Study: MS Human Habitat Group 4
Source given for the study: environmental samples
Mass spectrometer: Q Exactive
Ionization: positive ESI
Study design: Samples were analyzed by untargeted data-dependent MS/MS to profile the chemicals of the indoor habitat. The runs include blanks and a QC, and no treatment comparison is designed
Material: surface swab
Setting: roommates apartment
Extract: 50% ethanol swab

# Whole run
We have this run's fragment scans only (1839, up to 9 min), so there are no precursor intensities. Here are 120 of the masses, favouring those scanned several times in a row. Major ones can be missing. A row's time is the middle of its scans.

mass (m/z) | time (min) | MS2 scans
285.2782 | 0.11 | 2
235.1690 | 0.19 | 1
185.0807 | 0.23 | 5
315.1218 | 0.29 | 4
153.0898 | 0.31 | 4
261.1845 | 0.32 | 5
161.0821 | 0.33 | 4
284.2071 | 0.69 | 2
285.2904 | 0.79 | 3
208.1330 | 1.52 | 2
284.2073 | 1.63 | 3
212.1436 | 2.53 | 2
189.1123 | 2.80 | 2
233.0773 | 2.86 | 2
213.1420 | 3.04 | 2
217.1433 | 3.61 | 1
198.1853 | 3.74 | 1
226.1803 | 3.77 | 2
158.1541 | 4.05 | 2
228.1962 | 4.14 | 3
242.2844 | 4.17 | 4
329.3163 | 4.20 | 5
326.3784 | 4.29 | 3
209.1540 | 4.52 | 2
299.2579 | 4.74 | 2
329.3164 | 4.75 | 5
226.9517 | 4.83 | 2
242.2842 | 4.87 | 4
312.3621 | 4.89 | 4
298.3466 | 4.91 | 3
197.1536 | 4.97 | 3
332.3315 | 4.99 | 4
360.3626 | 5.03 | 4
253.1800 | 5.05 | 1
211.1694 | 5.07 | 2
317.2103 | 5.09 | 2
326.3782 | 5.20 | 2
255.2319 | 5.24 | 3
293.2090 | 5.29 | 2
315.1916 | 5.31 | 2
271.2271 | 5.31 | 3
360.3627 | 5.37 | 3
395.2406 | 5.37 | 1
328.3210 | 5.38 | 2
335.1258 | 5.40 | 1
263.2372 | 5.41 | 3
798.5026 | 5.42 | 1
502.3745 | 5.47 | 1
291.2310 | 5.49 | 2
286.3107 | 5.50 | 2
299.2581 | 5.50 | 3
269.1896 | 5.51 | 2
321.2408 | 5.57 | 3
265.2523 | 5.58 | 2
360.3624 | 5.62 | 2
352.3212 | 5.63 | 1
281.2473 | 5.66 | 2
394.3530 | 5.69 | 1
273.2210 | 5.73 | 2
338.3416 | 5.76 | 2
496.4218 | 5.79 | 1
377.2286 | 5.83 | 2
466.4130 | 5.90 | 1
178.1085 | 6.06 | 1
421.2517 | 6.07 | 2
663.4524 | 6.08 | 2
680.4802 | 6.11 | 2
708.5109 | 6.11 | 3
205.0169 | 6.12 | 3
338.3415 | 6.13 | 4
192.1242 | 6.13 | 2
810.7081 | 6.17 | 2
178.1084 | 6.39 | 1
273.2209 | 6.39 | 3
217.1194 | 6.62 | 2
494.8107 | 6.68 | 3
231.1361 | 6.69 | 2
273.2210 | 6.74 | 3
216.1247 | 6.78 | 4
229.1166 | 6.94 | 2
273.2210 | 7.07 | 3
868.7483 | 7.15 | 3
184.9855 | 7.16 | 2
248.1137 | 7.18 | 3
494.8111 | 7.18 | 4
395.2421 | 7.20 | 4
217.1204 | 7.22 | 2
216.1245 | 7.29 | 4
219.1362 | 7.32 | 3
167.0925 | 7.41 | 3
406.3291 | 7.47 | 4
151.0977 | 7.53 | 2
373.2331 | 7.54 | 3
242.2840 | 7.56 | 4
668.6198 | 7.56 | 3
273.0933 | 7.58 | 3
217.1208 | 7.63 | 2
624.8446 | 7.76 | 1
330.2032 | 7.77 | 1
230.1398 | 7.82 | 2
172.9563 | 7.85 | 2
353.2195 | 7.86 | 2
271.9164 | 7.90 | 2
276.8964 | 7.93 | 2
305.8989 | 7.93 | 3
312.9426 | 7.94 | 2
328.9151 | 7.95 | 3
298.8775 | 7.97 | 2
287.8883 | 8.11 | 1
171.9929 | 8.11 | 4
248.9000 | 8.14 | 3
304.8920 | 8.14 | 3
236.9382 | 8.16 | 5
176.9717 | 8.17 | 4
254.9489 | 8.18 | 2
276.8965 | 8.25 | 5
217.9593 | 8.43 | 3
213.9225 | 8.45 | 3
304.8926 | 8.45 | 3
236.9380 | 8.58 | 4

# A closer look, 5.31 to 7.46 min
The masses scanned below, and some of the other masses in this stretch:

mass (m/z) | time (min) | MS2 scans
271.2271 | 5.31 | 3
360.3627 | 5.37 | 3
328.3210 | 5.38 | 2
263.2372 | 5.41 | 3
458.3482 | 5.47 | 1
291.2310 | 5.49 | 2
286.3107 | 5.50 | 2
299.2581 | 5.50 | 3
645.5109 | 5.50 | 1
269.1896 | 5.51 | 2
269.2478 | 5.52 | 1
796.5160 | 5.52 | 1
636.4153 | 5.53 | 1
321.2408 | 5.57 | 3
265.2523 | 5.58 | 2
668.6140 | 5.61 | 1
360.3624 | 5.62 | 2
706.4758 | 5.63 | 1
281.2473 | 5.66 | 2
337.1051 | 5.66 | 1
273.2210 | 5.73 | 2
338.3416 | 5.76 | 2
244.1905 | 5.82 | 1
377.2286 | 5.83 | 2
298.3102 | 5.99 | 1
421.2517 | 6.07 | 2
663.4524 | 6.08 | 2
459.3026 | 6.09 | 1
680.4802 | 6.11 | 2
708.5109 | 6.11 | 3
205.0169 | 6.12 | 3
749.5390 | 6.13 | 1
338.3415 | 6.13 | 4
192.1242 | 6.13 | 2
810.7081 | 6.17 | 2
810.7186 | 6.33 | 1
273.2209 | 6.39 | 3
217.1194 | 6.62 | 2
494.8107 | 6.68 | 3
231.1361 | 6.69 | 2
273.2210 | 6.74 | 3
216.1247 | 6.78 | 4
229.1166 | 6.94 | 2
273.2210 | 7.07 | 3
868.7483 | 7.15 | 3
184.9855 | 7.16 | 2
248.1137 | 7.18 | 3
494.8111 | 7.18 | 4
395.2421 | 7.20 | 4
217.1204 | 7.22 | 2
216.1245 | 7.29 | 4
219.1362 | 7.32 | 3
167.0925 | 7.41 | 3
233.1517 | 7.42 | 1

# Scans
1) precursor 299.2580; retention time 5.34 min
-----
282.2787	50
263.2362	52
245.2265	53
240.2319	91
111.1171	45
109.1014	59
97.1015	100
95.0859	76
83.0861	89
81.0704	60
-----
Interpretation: C18H35O3+; most likely C18H34O3 as [M+H]+. No structure assigned. Confidence 0.77.
Peaks:
245.2265 = C18H29+
111.1171 = C8H15+
109.1014 = C8H13+
97.1015 = C7H13+
95.0859 = C7H11+
83.0861 = C6H11+
81.0704 = C6H9+
Possible structures for C18H34O3 [M+H]+ (probability):
FA 18:1+1O, CCCCCCCCC1OC1CCCCCCCC(=O)O 0.30
10-Oxooctadecanoic acid, CCCCCCCCC(=O)CCCCCCCCC(=O)O 0.05
12-Oxooctadecanoic acid, CCCCCCC(=O)CCCCCCCCCCC(=O)O 0.04
something else 0.61

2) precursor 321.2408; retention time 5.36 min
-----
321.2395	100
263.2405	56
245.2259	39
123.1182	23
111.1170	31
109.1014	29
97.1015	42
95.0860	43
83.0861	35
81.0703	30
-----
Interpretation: Appears at about the same time as scan 1, and together they fit one molecule, C18H34O3, as [M+H]+ there and [M+Na]+ here. Going by this scan only: By mass alone: 111.1170 C8H15+, 109.1014 C8H13+, 97.1015 C7H13+, 95.0860 C7H11+, 83.0861 C6H11+, 81.0703 C6H9+.

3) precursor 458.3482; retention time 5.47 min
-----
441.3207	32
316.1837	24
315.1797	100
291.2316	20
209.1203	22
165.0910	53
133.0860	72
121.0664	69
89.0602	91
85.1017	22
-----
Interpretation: Ion formula C25H48NO6+; adduct and structure open. Confidence 1.00.
Peaks:
441.3207 = C25H45O6+
209.1203 = C15H15N+•
165.0910 = C10H13O2+
85.1017 = C6H13+

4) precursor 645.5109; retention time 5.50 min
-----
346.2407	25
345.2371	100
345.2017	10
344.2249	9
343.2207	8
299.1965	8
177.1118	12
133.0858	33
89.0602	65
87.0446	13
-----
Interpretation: By mass alone: 89.0602 C4H9O2+, 87.0446 C4H7O2+. Commonly read as 89.0602 (polyethylene glycol unit), though other structures fit.

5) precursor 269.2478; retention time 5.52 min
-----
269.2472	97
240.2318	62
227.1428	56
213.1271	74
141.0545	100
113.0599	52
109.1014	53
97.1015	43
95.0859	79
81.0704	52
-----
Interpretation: Ion formula C17H33O2+; adduct and structure open.

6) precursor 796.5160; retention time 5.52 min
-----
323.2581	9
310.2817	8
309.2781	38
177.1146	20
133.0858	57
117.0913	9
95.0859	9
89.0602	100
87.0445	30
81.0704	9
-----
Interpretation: By mass alone: 117.0913 C6H13O2+, 95.0859 C7H11+, 89.0602 C4H9O2+, 87.0445 C4H7O2+, 81.0704 C6H9+. Commonly read as 89.0602 (polyethylene glycol unit), though other structures fit.

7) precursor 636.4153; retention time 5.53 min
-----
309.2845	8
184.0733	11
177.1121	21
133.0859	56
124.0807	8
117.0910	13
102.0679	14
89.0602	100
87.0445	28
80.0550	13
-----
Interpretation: Ion formula probably C28H62NO14+. The call may need more than this one scan. Confidence 0.57.
Peaks:
177.1121 = C8H17O4+
133.0859 = C6H13O3+
117.0910 = C6H13O2+
89.0602 = C4H9O2+
87.0445 = C4H7O2+
Possible structures for C28H58O14 [M+NH4]+ (probability):
COCCOCCOCCOCCOCCOCCOCCOCCOCCOCCOCCOCCOCCOC 0.26
something else 0.74

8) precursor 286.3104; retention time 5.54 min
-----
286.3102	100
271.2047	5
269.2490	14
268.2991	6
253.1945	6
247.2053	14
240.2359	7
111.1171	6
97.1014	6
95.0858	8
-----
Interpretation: Ion formula probably C18H40NO+.

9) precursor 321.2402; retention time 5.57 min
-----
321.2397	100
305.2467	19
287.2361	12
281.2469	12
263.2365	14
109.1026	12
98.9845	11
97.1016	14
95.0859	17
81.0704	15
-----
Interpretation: This mass peaks at the same time as that of scan 1, and the two masses fit one molecule, C18H34O3, as [M+H]+ there and [M+Na]+ here. So this ion is probably C18H34NaO3+.
Peaks:
321.2397 = C18H34NaO3+ (precursor)
263.2365 = C16H32NaO+
97.1016 = C7H13+
95.0859 = C7H11+
81.0704 = C6H9+
Possible structures for C18H34O3 [M+Na]+ (probability):
FA 18:1+1O, CCCCCCCCC1OC1CCCCCCCC(=O)O 0.10
something else 0.90

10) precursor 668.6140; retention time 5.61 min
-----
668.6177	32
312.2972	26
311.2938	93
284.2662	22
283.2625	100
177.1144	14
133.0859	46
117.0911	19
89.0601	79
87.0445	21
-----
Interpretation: By mass alone: 89.0601 C4H9O2+, 87.0445 C4H7O2+. Commonly read as 89.0601 (polyethylene glycol unit), though other structures fit.

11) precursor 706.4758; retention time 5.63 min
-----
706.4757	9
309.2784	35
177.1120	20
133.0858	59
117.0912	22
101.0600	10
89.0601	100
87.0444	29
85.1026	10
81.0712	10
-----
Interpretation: C36H68NO12+; most likely C36H64O12 as [M+NH4]+. No structure assigned. Confidence 0.80.
Peaks:
706.4757 = C36H68NO12+ (precursor)
177.1120 = C8H17O4+
133.0858 = C6H13O3+
117.0912 = C6H13O2+
101.0600 = C5H9O2+
89.0601 = C4H9O2+
87.0444 = C4H7O2+
Possible structures for C36H64O12 [M+NH4]+ (probability):
CCCCCCCCCc1ccc(OCCOCCOCCOCCOCCOCCOCCOCCOCCOCCC(=O)O)cc1 0.33
CCCCCCCCCc1ccc(OCCOCCOCCOCCOCCOCCOCCOCCOCCOCC(=O)OC)cc1 0.11
CCCCCCCCc1ccc(OCCOCCOCCOCCOCCOCCOCCOCCOCCOCCC(=O)OC)cc1 0.05
something else 0.51

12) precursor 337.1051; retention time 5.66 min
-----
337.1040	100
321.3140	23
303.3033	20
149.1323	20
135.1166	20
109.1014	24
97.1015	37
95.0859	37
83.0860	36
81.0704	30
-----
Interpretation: By mass alone: 149.1323 C11H17+, 135.1166 C10H15+, 109.1014 C8H13+, 97.1015 C7H13+, 95.0859 C7H11+, 83.0860 C6H11+, 81.0704 C6H9+.

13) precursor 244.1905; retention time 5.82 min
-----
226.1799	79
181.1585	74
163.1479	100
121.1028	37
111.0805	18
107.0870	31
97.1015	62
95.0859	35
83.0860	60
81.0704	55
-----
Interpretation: C13H26NO3+; most likely C13H25NO3 as [M+H]+. No structure assigned. Confidence 0.85.
Peaks:
226.1799 = C13H24NO2+
181.1585 = C12H21O+
163.1479 = C12H19+
111.0805 = C7H11O+
97.1015 = C7H13+
95.0859 = C7H11+
83.0860 = C6H11+
81.0704 = C6H9+
Possible structures for C13H25NO3 [M+H]+ (probability):
13-amino-13-oxotridecanoic acid, NC(=O)CCCCCCCCCCCC(=O)O (in silico) 0.14
something else 0.86

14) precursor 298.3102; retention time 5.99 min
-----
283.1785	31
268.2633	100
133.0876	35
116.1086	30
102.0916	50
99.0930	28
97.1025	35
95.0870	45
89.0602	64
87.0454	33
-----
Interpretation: By mass alone: 102.0916 C5H12NO+, 89.0602 C4H9O2+. Commonly read as 89.0602 (polyethylene glycol unit), though other structures fit.

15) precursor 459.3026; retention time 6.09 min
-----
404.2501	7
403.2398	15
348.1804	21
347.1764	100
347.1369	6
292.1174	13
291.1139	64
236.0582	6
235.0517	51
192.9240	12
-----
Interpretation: Ion formula probably C28H44O3P+. Another ion of the same compound would help confirm this.

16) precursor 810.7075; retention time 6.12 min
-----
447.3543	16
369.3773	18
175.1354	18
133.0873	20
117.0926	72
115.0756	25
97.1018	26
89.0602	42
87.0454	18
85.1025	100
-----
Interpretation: By mass alone: 97.1018 C7H13+, 89.0602 C4H9O2+. Commonly read as 89.0602 (polyethylene glycol unit), though other structures fit.

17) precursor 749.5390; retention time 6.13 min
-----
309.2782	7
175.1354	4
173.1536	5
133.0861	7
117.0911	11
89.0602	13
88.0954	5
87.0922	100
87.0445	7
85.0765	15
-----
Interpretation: Ion formula probably C38H78NaO12+. Another ion of the same compound would help confirm this. Much of the strong signal is not assigned to this ion.

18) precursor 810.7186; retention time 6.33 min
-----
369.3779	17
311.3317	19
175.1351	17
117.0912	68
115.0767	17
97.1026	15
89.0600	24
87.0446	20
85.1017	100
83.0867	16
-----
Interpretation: By mass alone: 89.0600 C4H9O2+, 87.0446 C4H7O2+, 85.1017 C6H13+. Commonly read as 89.0600 (polyethylene glycol unit), though other structures fit.

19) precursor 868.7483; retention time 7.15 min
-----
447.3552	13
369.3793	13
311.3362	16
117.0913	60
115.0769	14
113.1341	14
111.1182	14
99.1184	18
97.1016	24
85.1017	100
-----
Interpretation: C48H102NO11+; most likely C48H98O11 as [M+NH4]+. No structure assigned. Confidence 0.70.
Peaks:
117.0913 = C6H13O2+
111.1182 = C8H15+
97.1016 = C7H13+
85.1017 = C6H13+
Possible structures for C48H98O11 [M+NH4]+ (probability):
CCCCCCCCCCCCCCCCCCOCC(C)OCC(C)OCC(C)OCC(C)OCC(C)OCC(C)OCC(C)OCC(C)OCC(C)OCC(C)O (in silico) 0.18
something else 0.82

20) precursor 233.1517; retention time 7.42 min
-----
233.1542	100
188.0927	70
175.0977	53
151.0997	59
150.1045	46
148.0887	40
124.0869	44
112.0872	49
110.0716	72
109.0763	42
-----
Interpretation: By mass alone: 124.0869 C6H10N3+, 112.0872 C5H10N3+, 110.0716 C5H8N3+. Commonly read as 110.0716 (histidine immonium), though other structures fit.

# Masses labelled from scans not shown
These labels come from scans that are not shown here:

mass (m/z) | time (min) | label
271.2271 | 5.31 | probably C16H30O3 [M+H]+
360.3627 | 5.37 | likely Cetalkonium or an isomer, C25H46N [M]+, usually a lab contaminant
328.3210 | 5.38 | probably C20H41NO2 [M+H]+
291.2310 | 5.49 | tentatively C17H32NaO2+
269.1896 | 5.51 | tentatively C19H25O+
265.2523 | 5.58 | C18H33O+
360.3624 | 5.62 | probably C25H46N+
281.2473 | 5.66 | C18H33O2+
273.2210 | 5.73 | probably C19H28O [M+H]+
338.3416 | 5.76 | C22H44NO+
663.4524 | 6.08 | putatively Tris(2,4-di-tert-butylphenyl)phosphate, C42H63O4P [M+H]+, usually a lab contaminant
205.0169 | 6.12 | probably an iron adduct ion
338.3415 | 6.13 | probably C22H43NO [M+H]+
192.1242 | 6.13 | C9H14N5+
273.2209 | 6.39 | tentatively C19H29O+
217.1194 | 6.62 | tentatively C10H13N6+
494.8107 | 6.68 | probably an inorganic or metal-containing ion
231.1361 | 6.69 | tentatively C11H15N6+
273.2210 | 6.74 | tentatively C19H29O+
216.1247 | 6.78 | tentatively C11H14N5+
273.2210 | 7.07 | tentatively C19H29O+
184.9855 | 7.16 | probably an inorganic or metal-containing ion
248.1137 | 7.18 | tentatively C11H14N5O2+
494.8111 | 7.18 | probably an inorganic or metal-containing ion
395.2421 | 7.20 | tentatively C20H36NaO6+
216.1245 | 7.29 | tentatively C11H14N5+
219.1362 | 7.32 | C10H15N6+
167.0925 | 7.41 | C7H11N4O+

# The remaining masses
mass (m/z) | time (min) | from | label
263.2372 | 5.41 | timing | probably [M+H-2H2O]+ of the molecule that gives 299.2581 (C18H34O3)
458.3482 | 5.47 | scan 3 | C25H48NO6+
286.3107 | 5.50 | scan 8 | tentatively C18H40NO+
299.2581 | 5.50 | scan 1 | probably C18H34O3 [M+H]+
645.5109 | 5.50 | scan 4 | unknown
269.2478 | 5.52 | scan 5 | probably C17H33O2+
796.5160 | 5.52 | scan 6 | unknown
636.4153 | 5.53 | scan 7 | tentatively C28H62NO14+
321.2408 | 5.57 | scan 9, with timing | probably [M+Na]+ of the molecule that gives 299.2581 (C18H34O3)
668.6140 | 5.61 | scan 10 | unknown
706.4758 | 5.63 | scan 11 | probably C36H64O12 [M+NH4]+, in a PEG-type series, so probably a contaminant
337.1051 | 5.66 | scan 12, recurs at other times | unknown (perhaps background, or a peak's tail)
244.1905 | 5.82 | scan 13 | probably C13H25NO3 [M+H]+
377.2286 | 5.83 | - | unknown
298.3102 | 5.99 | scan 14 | unknown
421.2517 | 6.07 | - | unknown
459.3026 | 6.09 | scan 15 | tentatively C28H44O3P+
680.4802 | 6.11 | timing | probably [M+NH4]+ of the molecule that gives 663.4524 (putatively Tris(2,4-di-tert-butylphenyl)phosphate), usually a lab contaminant
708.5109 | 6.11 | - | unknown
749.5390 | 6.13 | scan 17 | tentatively C38H78NaO12+ (the spectrum may be mixed)
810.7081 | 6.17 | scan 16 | unknown
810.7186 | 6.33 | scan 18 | unknown
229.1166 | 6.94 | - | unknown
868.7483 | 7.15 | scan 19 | probably C48H98O11 [M+NH4]+
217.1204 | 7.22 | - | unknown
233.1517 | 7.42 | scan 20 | unknown

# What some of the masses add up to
- At 5.50 min, 3 masses probably come from one molecule, C18H34O3: 299.2581 [M+H]+, 321.2408 [M+Na]+ and 263.2372 [M+H-2H2O]+.
- At 6.08 min, 2 masses probably come from one molecule, putatively Tris(2,4-di-tert-butylphenyl)phosphate (C42H63O4P), usually a lab contaminant: 663.4524 [M+H]+ and 680.4802 [M+NH4]+.